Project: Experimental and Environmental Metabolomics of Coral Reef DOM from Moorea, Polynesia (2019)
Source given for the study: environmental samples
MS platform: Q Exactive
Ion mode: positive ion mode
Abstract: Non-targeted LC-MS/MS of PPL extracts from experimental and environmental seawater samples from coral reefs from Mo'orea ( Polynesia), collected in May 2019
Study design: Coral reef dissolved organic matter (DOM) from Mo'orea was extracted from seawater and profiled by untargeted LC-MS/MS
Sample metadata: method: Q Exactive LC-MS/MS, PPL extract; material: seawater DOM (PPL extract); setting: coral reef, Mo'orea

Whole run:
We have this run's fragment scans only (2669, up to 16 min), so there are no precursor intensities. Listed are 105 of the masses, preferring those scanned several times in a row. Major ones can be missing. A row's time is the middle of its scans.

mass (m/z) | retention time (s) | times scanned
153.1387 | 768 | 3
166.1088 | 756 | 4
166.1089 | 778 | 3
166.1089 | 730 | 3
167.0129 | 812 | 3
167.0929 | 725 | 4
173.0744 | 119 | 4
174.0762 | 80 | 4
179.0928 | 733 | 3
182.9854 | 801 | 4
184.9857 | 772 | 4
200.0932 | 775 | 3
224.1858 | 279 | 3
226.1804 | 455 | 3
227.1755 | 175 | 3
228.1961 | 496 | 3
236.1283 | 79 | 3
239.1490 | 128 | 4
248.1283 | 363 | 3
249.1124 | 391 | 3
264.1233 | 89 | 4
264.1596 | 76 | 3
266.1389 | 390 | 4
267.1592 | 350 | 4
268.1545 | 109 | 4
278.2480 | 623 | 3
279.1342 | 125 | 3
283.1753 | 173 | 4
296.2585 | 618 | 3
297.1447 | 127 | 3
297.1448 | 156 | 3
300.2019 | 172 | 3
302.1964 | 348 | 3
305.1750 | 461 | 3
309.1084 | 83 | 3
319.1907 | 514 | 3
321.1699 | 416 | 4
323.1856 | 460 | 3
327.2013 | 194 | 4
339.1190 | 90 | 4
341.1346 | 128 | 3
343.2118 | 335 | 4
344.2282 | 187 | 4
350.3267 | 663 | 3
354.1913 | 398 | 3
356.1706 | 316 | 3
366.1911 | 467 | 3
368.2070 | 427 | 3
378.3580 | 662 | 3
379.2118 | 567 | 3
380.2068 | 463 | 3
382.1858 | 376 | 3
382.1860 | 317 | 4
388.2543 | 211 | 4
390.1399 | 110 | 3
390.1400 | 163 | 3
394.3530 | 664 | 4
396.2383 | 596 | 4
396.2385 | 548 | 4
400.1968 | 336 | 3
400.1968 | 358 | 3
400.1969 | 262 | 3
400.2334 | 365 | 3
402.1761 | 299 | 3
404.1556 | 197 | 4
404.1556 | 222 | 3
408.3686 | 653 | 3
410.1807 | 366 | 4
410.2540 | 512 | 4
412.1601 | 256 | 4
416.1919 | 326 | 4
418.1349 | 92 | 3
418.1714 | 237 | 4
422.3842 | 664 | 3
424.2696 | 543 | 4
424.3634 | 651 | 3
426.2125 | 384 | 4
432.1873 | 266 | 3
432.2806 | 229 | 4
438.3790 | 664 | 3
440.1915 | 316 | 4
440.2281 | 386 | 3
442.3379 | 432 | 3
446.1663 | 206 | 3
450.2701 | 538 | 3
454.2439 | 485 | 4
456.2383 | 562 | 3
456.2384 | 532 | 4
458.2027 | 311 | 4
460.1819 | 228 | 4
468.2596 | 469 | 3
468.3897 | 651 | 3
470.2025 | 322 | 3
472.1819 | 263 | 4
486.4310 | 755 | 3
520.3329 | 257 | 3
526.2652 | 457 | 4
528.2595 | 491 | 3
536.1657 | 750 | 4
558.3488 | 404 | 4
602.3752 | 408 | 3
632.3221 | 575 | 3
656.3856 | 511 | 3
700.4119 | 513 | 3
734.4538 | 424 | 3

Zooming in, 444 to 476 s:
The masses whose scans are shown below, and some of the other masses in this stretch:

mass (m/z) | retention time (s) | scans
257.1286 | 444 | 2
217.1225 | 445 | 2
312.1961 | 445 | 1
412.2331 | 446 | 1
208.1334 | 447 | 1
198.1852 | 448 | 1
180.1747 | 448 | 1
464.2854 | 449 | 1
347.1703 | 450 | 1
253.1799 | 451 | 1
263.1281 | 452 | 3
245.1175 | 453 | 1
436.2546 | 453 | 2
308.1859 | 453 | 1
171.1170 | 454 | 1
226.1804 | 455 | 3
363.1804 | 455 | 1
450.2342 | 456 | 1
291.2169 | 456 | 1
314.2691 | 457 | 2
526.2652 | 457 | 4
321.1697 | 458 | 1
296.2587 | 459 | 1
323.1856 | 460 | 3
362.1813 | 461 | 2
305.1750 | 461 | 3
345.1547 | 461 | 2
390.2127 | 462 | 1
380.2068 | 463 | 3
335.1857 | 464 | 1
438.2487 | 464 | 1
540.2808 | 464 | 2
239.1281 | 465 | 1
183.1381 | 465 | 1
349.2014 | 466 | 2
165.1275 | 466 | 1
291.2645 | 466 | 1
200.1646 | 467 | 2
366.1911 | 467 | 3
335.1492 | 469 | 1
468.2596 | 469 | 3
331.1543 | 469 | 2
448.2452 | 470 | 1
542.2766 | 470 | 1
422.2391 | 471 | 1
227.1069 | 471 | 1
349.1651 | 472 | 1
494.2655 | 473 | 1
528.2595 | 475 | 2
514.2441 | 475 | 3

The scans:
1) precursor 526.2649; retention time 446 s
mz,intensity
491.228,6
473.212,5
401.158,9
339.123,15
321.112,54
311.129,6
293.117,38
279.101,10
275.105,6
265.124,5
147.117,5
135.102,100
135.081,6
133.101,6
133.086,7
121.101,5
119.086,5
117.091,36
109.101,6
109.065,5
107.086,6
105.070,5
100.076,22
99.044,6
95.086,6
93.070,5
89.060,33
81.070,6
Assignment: Composition C26H40NO10+; not identified further.

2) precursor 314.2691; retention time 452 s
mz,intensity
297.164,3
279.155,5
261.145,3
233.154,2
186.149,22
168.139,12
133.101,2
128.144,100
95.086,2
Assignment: Ion C18H36NO3+, likely [M+H]+ of C18H35NO3; structure open.

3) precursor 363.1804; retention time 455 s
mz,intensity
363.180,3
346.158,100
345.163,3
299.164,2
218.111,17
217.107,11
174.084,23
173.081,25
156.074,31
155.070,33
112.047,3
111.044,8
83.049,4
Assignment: Ion C20H27O6+, likely [M+H]+ of C20H26O6; structure open.

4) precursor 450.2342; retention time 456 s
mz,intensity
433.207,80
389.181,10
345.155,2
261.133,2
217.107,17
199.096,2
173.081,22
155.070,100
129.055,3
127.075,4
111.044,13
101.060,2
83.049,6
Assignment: Likely 1,4,7,14,17,20-hexaoxacyclohexacosane-8,13,21,26-tetrone, O=C1CCCCC(=O)OCCOCCOC(=O)CCCCC(=O)OCCOCCO1 (C20H32O10, [M+NH4]+).
Structure candidates for C20H32O10 [M+NH4]+, most likely first:
1,4,7,14,17,20-hexaoxacyclohexacosane-8,13,21,26-tetrone, O=C1CCCCC(=O)OCCOCCOC(=O)CCCCC(=O)OCCOCCO1, p=73%
something else, p=27%

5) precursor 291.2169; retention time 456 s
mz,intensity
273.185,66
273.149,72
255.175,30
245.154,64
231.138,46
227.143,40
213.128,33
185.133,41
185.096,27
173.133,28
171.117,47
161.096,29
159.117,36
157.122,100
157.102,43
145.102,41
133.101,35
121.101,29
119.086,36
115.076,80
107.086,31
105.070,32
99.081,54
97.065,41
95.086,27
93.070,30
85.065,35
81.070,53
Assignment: Tentative composition C15H31O5+. This scan alone may not settle the call.

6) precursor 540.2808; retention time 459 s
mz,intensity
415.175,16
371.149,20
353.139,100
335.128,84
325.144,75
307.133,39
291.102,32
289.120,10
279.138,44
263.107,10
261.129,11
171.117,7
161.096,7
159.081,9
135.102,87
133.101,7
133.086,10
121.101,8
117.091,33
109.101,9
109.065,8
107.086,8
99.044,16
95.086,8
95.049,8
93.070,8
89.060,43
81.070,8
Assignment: Tentative composition C27H42NO10+. Much of the strong signal is not assigned to this ion.

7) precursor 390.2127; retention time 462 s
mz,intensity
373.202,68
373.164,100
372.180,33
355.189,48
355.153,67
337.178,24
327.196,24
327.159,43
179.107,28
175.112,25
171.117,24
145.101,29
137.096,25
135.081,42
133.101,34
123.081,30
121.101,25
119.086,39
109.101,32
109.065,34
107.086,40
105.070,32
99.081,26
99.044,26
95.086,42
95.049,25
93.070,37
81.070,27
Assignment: Ion C18H32NO8+, likely [M+NH4]+ of C18H28O8; structure open. This scan alone may not settle the call.

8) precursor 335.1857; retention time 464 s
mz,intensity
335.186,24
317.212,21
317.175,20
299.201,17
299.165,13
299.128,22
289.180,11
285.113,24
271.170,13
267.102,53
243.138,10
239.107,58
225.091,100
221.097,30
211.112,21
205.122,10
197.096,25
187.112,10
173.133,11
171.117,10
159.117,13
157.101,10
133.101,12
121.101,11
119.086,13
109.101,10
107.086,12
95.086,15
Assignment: Tentative composition C19H27O5+.

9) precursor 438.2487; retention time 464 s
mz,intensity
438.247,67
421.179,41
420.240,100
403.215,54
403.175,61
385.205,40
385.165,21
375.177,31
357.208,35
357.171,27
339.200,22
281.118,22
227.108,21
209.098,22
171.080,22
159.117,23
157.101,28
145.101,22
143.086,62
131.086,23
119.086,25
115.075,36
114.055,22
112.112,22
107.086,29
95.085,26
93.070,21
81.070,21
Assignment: Tentative composition C23H36NO7+.

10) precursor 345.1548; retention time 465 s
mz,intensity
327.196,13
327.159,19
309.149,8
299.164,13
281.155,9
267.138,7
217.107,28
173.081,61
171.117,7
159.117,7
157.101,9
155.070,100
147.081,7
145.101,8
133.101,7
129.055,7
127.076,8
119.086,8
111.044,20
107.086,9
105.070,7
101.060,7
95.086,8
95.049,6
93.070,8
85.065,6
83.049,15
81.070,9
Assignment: Possibly a dimer of the ion at 173.081. Tentative formulas, best first: C16H25O8+ 0.70. Top candidate: [M+H]+ of C16H24O8. By mass alone: 173.081 C8H13O4+, 155.070 C8H11O3+, 111.044 C6H7O2+, 83.049 C5H7O+, 81.070 C6H9+.

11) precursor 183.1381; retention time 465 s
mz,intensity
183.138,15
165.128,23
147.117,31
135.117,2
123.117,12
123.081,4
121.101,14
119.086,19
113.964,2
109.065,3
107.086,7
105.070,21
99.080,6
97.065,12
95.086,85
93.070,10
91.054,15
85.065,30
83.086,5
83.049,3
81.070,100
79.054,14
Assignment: Level 3: related to the [M+H-H2O]+ ion of 10-Hydroxydecanoic acid, O=C(O)CCCCCCCCCO, with +C (+12.0000 Da). (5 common, 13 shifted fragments) Ion formula C11H19O2+. The scaffold is a hypothesis.

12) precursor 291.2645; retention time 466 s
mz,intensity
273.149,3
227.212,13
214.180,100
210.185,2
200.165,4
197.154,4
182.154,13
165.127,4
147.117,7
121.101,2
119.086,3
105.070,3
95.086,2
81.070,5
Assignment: Tentative formulas, best first: C15H35N2O3+ 0.13.

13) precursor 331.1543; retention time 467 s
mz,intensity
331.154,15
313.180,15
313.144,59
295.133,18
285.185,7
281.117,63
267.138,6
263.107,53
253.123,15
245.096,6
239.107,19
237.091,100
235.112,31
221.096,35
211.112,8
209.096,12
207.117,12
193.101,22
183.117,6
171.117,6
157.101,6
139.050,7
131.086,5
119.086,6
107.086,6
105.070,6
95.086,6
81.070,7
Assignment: Composition C19H23O5+; not identified further.

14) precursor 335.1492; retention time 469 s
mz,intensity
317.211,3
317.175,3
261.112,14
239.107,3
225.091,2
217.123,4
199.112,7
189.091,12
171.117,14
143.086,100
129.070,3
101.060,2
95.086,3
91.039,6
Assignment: Tentative composition C18H23O6+.

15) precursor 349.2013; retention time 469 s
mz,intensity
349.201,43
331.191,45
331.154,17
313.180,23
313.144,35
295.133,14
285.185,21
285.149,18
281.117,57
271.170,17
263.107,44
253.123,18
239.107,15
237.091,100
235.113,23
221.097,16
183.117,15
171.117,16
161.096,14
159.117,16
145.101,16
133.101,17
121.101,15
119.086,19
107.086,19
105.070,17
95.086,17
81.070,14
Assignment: Composition C20H29O5+; not identified further.

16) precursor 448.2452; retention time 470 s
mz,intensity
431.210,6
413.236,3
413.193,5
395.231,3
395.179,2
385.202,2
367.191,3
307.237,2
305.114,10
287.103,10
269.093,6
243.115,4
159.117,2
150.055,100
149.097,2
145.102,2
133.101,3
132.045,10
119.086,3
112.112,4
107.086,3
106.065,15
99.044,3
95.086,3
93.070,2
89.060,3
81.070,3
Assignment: Tentative composition C23H34N3O6+.
Structure candidates for C23H30N2O6 [M+NH4]+, most likely first:
O=C(Nc1ccc(Cc2ccc(NC(=O)OCCCCO)cc2)cc1)OCCCCO, p=14%
something else, p=86%

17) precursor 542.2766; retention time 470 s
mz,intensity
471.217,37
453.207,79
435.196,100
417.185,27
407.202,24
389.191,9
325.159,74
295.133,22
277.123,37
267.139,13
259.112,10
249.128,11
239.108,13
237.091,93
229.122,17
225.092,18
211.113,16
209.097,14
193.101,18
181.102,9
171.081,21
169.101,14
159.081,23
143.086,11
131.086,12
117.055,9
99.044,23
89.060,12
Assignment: By mass alone: 169.101 C13H13+, 143.086 C11H11+, 131.086 C10H11+, 99.044 C5H7O2+, 89.060 C4H9O2+.

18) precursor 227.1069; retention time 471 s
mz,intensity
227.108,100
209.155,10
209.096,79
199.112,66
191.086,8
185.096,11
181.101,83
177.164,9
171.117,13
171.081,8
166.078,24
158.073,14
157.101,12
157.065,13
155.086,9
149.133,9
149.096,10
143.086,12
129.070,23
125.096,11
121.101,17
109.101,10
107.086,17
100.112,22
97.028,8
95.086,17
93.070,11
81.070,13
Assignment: Composition C15H15O2+; not identified further.

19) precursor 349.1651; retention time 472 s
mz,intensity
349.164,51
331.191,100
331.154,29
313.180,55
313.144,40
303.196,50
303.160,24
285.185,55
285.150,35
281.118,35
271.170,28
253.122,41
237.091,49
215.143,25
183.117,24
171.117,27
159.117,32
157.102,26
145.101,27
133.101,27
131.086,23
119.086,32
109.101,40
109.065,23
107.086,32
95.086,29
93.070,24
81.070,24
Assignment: Composition C19H25O6+; not identified further.

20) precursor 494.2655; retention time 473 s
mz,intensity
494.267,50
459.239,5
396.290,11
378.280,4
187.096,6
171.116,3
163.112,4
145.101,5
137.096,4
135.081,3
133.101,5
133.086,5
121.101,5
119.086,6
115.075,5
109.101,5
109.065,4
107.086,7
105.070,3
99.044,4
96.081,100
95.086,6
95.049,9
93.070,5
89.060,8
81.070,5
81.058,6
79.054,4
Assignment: Tentative formulas, best first: C28H36N3O5+ 0.55. Top candidate: [M+H]+ of C28H35N3O5. By mass alone: 119.086 C9H11+, 107.086 C8H11+, 96.081 C6H10N+, 95.049 C6H7O+, 89.060 C4H9O2+.

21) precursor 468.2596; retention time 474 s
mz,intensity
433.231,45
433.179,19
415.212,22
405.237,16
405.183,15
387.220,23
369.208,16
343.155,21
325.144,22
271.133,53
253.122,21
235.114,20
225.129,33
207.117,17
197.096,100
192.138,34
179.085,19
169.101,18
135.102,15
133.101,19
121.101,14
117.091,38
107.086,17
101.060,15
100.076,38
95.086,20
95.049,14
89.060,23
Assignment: Composition C24H38NO8+; not identified further. This scan alone may not settle the call.

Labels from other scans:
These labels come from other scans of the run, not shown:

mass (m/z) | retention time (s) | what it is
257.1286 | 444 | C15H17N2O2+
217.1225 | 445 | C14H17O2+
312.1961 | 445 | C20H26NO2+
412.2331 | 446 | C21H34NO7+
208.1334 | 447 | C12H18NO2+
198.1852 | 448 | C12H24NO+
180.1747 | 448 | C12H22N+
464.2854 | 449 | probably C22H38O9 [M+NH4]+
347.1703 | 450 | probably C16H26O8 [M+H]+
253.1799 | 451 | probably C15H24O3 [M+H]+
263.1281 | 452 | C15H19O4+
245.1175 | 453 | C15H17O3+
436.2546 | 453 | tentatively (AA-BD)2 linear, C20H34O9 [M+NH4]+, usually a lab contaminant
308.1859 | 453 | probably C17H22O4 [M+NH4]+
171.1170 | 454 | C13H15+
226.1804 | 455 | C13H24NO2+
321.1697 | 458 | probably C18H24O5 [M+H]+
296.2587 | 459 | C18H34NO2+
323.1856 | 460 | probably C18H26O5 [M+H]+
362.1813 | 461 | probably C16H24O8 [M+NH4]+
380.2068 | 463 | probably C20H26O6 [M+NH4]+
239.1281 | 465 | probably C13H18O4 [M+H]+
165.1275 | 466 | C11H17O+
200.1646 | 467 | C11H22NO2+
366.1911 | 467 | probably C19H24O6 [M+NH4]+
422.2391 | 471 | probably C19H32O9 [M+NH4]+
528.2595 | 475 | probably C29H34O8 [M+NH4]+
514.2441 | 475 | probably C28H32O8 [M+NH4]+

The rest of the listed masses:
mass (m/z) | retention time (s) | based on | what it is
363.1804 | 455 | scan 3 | probably C20H26O6 [M+H]+
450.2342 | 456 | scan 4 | likely 1,4,7,14,17,20-hexaoxacyclohexacosane-8,13,21,26-tetrone, C20H32O10 [M+NH4]+, usually a lab contaminant
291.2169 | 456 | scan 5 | tentatively C15H31O5+
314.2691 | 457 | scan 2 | probably C18H35NO3 [M+H]+
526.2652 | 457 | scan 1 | C26H40NO10+
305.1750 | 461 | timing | probably [M+H-H2O]+ of the molecule that gives 323.1856 (C18H26O5)
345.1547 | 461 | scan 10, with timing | probably [M+H]+ of the molecule that gives 362.1813 (C16H24O8)
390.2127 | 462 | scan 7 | probably C18H28O8 [M+NH4]+
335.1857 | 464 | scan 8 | tentatively C19H27O5+
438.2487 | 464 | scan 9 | tentatively C23H36NO7+
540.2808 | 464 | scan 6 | tentatively C27H42NO10+ (the spectrum may be mixed)
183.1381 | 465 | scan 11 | C11H19O2+
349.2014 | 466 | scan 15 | C20H29O5+
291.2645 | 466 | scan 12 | unknown
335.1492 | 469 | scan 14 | tentatively C18H23O6+
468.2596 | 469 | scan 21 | probably C24H38NO8+
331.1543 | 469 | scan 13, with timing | probably [M+H-H2O]+ of the molecule that gives 366.1911 (C19H24O6)
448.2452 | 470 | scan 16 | tentatively C23H34N3O6+
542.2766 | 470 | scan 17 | unknown
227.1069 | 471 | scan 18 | C15H15O2+
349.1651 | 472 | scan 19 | C19H25O6+
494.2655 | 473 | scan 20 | unknown

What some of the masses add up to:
- At 460 s, 2 masses probably come from one molecule, C18H26O5: 323.1856 [M+H]+ and 305.1750 [M+H-H2O]+.
- At 461 s, 2 masses probably come from one molecule, C16H24O8: 362.1813 [M+NH4]+ and 345.1547 [M+H]+.
- At 467 s, 2 masses probably come from one molecule, C19H24O6: 366.1911 [M+NH4]+ and 331.1543 [M+H-H2O]+.